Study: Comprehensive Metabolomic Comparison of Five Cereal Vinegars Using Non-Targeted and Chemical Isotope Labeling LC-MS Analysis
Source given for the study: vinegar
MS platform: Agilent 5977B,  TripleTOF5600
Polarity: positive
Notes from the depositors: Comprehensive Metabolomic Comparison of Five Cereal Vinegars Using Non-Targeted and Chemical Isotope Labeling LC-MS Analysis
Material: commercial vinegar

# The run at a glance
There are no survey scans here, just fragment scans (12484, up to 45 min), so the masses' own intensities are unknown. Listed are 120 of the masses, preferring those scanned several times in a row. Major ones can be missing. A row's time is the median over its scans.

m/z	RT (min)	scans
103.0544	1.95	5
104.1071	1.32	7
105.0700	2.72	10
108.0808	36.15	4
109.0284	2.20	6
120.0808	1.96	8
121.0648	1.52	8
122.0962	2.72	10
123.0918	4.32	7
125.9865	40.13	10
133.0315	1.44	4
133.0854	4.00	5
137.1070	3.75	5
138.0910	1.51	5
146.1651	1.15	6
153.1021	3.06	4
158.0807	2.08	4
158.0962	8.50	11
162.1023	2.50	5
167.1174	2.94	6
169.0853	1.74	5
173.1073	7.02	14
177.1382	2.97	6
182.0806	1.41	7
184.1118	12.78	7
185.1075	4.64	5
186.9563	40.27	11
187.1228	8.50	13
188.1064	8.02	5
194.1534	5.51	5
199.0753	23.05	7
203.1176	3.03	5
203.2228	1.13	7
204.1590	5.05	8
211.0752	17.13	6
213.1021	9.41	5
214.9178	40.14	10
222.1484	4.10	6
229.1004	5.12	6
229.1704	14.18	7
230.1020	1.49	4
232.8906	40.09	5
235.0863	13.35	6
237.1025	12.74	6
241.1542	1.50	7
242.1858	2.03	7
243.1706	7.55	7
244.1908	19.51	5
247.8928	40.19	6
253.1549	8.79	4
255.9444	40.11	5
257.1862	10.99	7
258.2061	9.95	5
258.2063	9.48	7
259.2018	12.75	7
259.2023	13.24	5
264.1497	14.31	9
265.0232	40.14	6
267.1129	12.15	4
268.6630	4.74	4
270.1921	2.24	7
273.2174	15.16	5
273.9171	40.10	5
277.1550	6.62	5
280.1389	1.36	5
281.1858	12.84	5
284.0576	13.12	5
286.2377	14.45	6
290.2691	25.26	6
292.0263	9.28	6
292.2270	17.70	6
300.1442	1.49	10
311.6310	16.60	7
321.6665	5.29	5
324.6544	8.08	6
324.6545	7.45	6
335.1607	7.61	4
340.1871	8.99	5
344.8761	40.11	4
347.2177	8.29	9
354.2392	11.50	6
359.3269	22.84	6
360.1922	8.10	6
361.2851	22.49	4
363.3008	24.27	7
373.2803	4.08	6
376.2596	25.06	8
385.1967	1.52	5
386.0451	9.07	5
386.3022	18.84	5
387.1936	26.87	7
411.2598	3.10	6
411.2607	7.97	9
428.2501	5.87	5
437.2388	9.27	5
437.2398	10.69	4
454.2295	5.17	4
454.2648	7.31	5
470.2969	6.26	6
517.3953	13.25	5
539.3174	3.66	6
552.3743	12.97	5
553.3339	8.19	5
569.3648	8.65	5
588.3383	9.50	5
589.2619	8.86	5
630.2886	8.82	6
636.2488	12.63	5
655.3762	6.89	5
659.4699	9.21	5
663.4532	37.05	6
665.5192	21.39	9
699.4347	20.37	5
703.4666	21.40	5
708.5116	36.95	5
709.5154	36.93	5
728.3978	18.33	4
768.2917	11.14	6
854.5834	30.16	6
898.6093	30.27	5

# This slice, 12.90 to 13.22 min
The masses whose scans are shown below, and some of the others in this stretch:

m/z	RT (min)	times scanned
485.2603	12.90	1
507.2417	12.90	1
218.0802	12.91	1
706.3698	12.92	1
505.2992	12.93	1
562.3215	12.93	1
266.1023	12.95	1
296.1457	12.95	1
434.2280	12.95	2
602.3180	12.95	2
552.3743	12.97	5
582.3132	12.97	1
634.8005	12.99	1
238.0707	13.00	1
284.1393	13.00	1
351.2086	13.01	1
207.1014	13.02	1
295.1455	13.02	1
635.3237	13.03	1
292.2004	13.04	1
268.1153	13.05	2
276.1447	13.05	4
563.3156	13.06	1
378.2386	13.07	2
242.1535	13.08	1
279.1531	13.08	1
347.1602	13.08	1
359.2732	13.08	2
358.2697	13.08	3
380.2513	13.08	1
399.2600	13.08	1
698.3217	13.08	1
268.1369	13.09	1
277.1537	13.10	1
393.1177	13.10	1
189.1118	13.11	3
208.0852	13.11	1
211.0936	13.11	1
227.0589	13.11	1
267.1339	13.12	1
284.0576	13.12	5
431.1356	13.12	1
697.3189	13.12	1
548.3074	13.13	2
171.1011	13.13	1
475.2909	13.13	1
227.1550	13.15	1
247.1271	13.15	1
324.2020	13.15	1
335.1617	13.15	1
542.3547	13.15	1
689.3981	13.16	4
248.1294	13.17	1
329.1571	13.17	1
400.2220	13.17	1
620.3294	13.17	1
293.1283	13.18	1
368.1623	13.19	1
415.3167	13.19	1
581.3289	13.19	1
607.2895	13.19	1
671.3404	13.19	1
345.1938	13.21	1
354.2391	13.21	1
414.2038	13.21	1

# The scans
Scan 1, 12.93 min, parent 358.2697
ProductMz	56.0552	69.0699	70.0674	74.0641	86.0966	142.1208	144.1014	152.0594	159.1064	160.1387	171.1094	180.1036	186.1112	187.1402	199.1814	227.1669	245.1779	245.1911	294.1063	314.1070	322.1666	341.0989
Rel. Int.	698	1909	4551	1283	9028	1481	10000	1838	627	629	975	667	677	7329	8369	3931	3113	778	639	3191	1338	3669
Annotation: Ion formula probably C18H36N3O4+.
Ranked candidates for C18H35N3O4 [M+H]+:
  Ile-Ile-Ile, CCC(C)C(N)C(=O)NC(C(=O)NC(C(=O)O)C(C)CC)C(C)CC: 0.13
  Leu-leu-leu, CC(C)CC(N)C(=O)NC(CC(C)C)C(=O)NC(CC(C)C)C(=O)O: 0.11
  Ile-Leu-Leu, CCC(C)C(N)C(=O)NC(CC(C)C)C(=O)NC(CC(C)C)C(=O)O: 0.09
  Ile-Ile-Leu, CCC(C)C(N)C(=O)NC(C(=O)NC(CC(C)C)C(=O)O)C(C)CC: 0.05
  Leu-Ile-Ile, CCC(C)C(NC(=O)C(NC(=O)C(N)CC(C)C)C(C)CC)C(=O)O: 0.04
  other: 0.58
Annotated peaks:
  245.1911 C17H25O+
  245.1779 C16H23NO+•
  227.1669 C16H21N+•
  199.1814 C11H23N2O+ loss of C7H13NO3
  186.1112 C9H16NO3+ loss of C9H20N2O
  144.1014 C7H14NO2+
  86.0966 C5H12N+
  69.0699 C5H9+

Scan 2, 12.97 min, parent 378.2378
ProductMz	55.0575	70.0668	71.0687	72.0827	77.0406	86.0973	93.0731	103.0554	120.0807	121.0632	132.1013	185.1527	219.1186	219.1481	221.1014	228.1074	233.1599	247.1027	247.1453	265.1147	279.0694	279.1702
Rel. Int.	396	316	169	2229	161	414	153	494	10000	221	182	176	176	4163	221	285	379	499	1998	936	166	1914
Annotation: Tentatively Phe-Leu-Val, CC(C)CC(NC(=O)C(N)Cc1ccccc1)C(=O)NC(C(=O)O)C(C)C or a related isomer (C20H31N3O4, [M+H]+).
Annotated peaks:
  279.1702 C15H23N2O3+ loss of C5H9NO
  247.1453 C14H19N2O2+ loss of C6H13NO2
  219.1481 C13H19N2O+ loss of C7H13NO3
  120.0807 C8H10N+
  103.0554 C8H7+
  86.0973 C5H12N+

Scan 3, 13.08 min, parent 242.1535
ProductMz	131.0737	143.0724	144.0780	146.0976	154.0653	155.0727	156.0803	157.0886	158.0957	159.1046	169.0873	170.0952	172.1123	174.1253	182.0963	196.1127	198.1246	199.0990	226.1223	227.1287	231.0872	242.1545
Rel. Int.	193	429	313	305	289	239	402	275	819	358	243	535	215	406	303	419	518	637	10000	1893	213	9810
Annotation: Ion formula C16H20NO+; adduct and structure open.
Annotated peaks:
  242.1545 C16H20NO+ (precursor)
  226.1223 C15H16NO+ loss of CH4
  196.1127 C14H14N+ loss of C2H6O
  170.0952 C12H12N+ loss of C4H8O
  158.0957 C11H12N+ loss of C5H8O
  156.0803 C11H10N+ loss of C5H10O

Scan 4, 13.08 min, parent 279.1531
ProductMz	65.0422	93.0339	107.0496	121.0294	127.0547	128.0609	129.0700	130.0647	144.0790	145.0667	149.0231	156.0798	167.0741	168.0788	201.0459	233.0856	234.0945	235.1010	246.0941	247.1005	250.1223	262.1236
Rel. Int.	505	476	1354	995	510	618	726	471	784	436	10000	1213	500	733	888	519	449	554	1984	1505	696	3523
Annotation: Low-mass fragments fit 129.0700 C10H9+. No formula scored well. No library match.

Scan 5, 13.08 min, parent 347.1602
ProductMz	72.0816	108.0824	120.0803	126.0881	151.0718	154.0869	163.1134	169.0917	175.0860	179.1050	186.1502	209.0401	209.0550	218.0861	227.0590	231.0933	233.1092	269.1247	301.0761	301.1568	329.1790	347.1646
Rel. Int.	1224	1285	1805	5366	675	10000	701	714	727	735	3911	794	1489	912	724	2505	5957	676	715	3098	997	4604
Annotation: Ion formula probably C18H23N2O5+.
Annotated peaks:
  301.1568 C17H21N2O3+ loss of CH2O2
  231.0933 C16H11N2+
  209.0550 C9H9N2O4+ loss of C9H14O
  175.0860 C10H11N2O+ loss of C8H12O4
  154.0869 C8H12NO2+ loss of C10H11NO3
  151.0718 C4H11N2O4+ loss of C14H12O
  120.0803 C8H10N+
  72.0816 C4H10N+

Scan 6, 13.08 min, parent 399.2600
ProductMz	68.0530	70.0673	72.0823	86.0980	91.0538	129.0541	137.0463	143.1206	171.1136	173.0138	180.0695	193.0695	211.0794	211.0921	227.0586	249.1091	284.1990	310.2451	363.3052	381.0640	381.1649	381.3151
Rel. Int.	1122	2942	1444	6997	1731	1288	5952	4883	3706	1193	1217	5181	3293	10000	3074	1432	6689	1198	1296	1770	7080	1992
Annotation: Low-mass fragments fit 91.0538 C7H7+. Commonly read as 91.0538 (benzyl or tropylium), though other structures fit. No formula scored well. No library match.

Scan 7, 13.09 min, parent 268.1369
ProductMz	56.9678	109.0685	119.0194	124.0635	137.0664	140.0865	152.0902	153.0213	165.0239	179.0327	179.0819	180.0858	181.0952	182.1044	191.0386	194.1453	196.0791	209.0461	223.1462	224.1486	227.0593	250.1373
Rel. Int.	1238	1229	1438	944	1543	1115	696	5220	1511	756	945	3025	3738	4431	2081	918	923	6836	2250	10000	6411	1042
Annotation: Ion formula C13H19N2O4+; adduct and structure open. The selected precursor is its M+1 isotope peak.

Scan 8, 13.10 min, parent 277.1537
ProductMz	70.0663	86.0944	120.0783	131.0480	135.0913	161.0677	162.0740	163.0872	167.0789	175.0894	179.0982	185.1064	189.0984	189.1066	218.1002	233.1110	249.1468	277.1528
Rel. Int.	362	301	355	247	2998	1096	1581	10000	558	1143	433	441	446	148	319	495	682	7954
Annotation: Ion formula probably C15H21N2O3+. May be an in-source fragment.
Annotated peaks:
  277.1528 C15H21N2O3+ (precursor)
  185.1064 C12H13N2+ loss of C3H8O3
  163.0872 C9H11N2O+ loss of C6H10O2
  135.0913 C8H11N2+ loss of C7H10O3

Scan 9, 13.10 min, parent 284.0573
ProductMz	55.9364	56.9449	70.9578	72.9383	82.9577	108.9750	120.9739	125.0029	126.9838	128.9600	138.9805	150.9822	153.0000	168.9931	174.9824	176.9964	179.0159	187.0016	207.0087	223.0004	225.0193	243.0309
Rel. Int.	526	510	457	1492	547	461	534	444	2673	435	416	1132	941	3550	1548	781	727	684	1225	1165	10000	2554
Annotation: Candidate ion formulas, none certain: C10H13F3NO3S+ 0.28. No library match.

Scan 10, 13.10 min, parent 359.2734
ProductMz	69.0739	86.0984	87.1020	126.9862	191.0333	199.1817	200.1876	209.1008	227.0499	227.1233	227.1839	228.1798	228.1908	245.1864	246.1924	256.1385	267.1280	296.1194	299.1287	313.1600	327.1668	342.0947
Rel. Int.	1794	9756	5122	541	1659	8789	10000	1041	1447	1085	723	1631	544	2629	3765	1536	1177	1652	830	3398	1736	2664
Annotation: Ion formula C18H36N3O4+; adduct and structure open. The selected precursor is its M+1 isotope peak.

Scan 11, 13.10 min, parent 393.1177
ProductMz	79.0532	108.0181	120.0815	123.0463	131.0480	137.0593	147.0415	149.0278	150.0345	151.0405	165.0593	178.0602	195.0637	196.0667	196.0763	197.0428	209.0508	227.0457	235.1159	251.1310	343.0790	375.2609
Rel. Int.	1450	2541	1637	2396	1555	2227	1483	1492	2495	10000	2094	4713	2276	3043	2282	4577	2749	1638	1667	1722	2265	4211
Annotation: Low-mass fragments fit 120.0815 C8H10N+, 108.0181 C4H2N3O+. Commonly read as 120.0815 (phenylalanine immonium), though other structures fit. No formula scored well. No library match.

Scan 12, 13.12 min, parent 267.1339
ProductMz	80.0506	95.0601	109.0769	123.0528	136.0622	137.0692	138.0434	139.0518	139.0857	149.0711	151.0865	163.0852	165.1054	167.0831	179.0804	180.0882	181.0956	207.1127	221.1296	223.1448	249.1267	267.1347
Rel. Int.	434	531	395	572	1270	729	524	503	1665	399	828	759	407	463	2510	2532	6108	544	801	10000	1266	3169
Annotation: Ion C13H19N2O4+, likely [M+H]+ of C13H18N2O4; structure open.
Annotated peaks:
  267.1347 C13H19N2O4+ (precursor)
  223.1448 C12H19N2O2+ loss of CO2
  221.1296 C12H17N2O2+ loss of CH2O2
  207.1127 C11H15N2O2+ loss of C2H4O2
  180.0882 C9H12N2O2+•
  179.0804 C9H11N2O2+ loss of C4H8O2
  151.0865 C8H11N2O+ loss of C5H8O3
  139.0857 C7H11N2O+ loss of C6H8O3
  136.0622 C7H8N2O+•
  95.0601 C5H7N2+ loss of C8H12O4
  80.0506 C5H6N+ loss of C8H13NO4

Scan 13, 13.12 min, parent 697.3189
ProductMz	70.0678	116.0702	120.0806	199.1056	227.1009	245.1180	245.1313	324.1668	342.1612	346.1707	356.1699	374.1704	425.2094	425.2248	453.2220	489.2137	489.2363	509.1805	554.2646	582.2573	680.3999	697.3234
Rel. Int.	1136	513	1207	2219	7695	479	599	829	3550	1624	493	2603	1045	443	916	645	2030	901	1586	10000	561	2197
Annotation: Low-mass fragments fit 120.0806 C8H10N+, 116.0702 C5H10NO2+. No formula scored well. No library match.

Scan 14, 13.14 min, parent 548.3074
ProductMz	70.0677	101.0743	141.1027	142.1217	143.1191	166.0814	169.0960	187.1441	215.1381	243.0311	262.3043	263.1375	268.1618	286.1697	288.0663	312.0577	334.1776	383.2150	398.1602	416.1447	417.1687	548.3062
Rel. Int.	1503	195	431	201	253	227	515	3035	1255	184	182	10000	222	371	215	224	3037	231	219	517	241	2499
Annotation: Ion C27H42N5O7+, likely [M+H]+ of C27H41N5O7; structure open. Class: Polypeptides.
Ranked candidates for C27H41N5O7 [M+H]+:
  CCC(C)C(NC(=O)C(N)C(C)O)C(=O)NC(C)C(=O)N1CCCC1C(=O)NC(Cc1ccccc1)C(=O)O (in silico): 0.05
  CC(C)CC(NC(=O)C(N)C(C)O)C(=O)NC(C)C(=O)N1CCCC1C(=O)NC(Cc1ccccc1)C(=O)O (in silico): 0.05
  other: 0.90
Annotated peaks:
  548.3062 C27H42N5O7+ (precursor)
  215.1381 C10H19N2O3+
  187.1441 C9H19N2O2+
  141.1027 C7H13N2O+

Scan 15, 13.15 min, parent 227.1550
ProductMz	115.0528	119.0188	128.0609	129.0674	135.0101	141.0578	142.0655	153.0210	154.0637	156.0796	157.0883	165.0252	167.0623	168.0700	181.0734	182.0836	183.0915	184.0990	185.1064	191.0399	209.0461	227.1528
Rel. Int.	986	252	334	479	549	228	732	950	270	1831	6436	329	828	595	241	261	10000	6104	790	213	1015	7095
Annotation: Ion C15H19N2+, likely [M+H]+ of C15H18N2; structure open.
Annotated peaks:
  227.1528 C15H19N2+ (precursor)
  185.1064 C12H13N2+ loss of C3H6
  184.0990 C12H12N2+•
  183.0915 C12H11N2+ loss of C3H8
  157.0883 C11H11N+•
  156.0796 C11H10N+ loss of C4H9N
  142.0655 C10H8N+ loss of C5H11N

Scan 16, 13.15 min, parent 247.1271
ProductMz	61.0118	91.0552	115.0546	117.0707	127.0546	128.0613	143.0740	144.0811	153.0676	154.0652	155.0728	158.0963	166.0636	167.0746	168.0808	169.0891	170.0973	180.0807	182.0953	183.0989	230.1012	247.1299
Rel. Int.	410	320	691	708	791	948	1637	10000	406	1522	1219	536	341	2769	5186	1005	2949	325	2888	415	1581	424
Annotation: Ion C14H19N2S+, likely [M+H]+ of C14H18N2S; structure open. Class: Harmala alkaloids.
Ranked candidates for C14H18N2S [M+H]+:
  CSCCC1NCCc2c1[nH]c1ccccc21 (in silico): 0.15
  other: 0.85
Annotated peaks:
  230.1012 C14H16NS+ loss of NH3
  182.0953 C13H12N+
  170.0973 C12H12N+ loss of C2H7NS
  169.0891 C12H11N+•
  168.0808 C12H10N+
  158.0963 C11H12N+ loss of C3H7NS
  155.0728 C11H9N+•
  154.0652 C11H8N+
  144.0811 C10H10N+ loss of C4H9NS
  143.0740 C10H9N+•
  127.0546 C10H7+ loss of C4H12N2S
  117.0707 C9H9+ loss of C5H10N2S
  115.0546 C9H7+ loss of C5H12N2S
  61.0118 C2H5S+ loss of C12H14N2

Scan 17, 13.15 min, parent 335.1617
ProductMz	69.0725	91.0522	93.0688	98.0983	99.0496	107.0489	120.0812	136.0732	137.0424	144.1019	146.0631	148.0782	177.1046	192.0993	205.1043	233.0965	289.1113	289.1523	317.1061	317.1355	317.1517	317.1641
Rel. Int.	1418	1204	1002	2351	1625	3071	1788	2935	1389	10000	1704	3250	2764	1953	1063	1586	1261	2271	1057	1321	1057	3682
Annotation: Ion formula probably C17H23N2O5+. A better scan would help confirm this.

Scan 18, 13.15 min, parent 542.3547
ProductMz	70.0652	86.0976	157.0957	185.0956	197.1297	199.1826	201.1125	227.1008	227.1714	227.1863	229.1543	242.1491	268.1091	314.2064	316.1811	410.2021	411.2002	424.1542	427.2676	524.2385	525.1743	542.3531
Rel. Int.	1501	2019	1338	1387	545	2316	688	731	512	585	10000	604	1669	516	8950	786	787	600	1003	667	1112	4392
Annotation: Ion formula probably C26H48N5O7+.
Ranked candidates for C26H47N5O7 [M+H]+:
  CCC(C)C(N)C(=O)NC(C(=O)N1CCCC1C(=O)NC(CO)C(=O)NC(C(=O)O)C(C)CC)C(C)CC (in silico): 0.11
  other: 0.89
Annotated peaks:
  542.3531 C26H48N5O7+ (precursor)
  316.1811 C9H26N5O7+
  314.2064 C15H28N3O4+
  268.1091 C15H14N3O2+
  242.1491 C11H20N3O3+
  229.1543 C11H21N2O3+
  227.1863 C11H23N4O+
  197.1297 C10H17N2O2+
  185.0956 C13H13O+
  86.0976 C5H12N+
  70.0652 C4H8N+

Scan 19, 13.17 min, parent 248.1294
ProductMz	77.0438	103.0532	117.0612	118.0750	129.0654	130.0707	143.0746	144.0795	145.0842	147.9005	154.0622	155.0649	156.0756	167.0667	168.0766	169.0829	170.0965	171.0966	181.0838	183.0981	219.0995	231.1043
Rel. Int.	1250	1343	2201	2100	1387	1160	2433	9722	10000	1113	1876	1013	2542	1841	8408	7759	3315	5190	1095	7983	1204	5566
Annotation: Ion formula C14H19N2S+; adduct and structure open. The selected precursor is its M+1 isotope peak.

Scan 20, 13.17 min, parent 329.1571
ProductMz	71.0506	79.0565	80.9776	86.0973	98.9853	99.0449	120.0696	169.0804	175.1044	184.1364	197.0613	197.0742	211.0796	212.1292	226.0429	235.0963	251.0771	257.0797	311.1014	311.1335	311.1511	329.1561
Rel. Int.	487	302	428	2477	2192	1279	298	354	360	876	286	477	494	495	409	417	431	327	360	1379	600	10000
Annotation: Low-mass fragments fit 99.0449 C5H7O2+, 86.0973 C5H12N+. Commonly read as 86.0973 (leucine or isoleucine immonium), though other structures fit. No formula scored well. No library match.

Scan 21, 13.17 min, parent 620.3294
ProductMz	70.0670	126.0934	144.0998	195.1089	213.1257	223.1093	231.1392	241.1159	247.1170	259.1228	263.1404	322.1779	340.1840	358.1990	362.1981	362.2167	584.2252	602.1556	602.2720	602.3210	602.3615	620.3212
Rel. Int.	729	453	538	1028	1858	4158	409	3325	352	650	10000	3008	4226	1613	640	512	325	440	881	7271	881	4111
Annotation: Ion C30H46N5O9+, likely [M+H]+ of C30H45N5O9; structure open.
Annotated peaks:
  602.3210 C30H44N5O8+ loss of H2O
  362.1981 C20H28NO5+
  340.1840 C11H26N5O7+
  263.1404 C14H19N2O3+
  259.1228 C18H15N2+
  231.1392 C15H19O2+
  223.1093 C11H15N2O3+
  213.1257 C13H15N3+•
  195.1089 C5H15N4O4+

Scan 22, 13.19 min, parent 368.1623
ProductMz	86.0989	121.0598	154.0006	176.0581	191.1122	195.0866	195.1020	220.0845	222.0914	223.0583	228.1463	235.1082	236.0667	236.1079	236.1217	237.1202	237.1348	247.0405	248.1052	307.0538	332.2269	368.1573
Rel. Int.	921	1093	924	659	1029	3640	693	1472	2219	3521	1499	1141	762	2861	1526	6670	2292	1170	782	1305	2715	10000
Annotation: Neutral losses: C5H8O4 to 236.1217. No formula scored well. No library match.

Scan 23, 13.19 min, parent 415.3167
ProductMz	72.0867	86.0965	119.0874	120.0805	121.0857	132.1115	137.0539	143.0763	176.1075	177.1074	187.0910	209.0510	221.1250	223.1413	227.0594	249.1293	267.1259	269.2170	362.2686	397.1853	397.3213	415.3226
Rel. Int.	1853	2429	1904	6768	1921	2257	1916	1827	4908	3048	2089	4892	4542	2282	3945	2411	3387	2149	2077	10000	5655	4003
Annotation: Low-mass fragments fit 120.0805 C8H10N+, 86.0965 C5H12N+. Commonly read as 120.0805 (phenylalanine immonium), 86.0965 (leucine or isoleucine immonium), though other structures fit. No formula scored well. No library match.

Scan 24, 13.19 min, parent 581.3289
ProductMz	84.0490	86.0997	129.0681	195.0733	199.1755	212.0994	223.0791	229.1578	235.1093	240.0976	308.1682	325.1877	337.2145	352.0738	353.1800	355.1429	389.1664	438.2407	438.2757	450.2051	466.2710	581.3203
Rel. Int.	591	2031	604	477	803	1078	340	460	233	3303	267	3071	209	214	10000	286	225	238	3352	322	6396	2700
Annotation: Ion C27H45N6O8+, likely [M+H]+ of C27H44N6O8; structure open. Class: Polypeptides.
Annotated peaks:
  438.2757 C26H36N3O3+
  240.0976 C10H14N3O4+
  229.1578 C16H21O+
  195.0733 C4H11N4O5+

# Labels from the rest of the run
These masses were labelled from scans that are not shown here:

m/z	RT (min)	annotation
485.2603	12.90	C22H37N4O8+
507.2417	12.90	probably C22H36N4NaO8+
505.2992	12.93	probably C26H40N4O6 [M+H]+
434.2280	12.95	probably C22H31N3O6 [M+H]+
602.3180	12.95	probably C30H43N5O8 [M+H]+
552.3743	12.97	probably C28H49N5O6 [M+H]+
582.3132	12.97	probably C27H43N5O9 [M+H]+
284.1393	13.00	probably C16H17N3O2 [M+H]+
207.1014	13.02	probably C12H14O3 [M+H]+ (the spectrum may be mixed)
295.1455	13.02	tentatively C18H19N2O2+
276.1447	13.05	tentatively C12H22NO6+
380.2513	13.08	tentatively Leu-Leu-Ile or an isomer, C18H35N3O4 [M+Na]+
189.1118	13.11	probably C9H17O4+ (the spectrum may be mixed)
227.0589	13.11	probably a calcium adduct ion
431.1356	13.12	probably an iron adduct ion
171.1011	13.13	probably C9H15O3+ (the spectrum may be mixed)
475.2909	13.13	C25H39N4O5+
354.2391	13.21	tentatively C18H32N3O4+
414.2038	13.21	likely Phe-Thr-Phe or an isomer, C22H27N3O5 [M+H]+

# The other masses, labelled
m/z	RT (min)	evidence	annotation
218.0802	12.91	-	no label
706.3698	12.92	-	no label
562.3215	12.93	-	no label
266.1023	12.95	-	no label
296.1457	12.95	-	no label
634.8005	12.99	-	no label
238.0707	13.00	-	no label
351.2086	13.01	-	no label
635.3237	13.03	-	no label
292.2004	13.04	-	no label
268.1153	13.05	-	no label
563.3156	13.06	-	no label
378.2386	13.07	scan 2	tentatively Phe-Leu-Val or an isomer, C20H31N3O4 [M+H]+
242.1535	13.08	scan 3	C16H20NO+
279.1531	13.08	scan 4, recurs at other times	no label (perhaps background, or a peak's tail)
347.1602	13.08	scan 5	tentatively C18H23N2O5+
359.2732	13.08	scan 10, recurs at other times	perhaps an isotope peak of C18H36N3O4+ (perhaps background, or a peak's tail)
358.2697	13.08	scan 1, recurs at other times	tentatively C18H36N3O4+ (perhaps background, or a peak's tail)
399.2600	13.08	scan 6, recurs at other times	no label (perhaps background, or a peak's tail)
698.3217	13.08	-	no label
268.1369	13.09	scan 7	perhaps an isotope peak of C13H19N2O4+
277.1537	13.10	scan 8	tentatively C15H21N2O3+
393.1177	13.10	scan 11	no label
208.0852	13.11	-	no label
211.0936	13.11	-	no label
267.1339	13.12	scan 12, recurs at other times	probably C13H18N2O4 [M+H]+ (perhaps background, or a peak's tail)
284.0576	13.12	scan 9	no label
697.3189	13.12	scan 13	no label
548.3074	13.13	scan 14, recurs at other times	probably C27H41N5O7 [M+H]+ (perhaps background, or a peak's tail)
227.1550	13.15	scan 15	probably C15H18N2 [M+H]+
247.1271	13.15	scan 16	probably C14H18N2S [M+H]+
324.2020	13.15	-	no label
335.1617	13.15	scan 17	tentatively C17H23N2O5+
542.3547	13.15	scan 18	tentatively C26H48N5O7+
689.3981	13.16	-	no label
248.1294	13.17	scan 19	perhaps an isotope peak of C14H19N2S+
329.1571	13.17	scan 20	no label
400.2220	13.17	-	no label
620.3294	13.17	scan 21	probably C30H45N5O9 [M+H]+
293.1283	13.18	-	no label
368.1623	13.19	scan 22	no label
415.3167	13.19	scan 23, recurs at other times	no label (perhaps background, or a peak's tail)
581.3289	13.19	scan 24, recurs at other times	probably C27H44N6O8 [M+H]+ (perhaps background, or a peak's tail)
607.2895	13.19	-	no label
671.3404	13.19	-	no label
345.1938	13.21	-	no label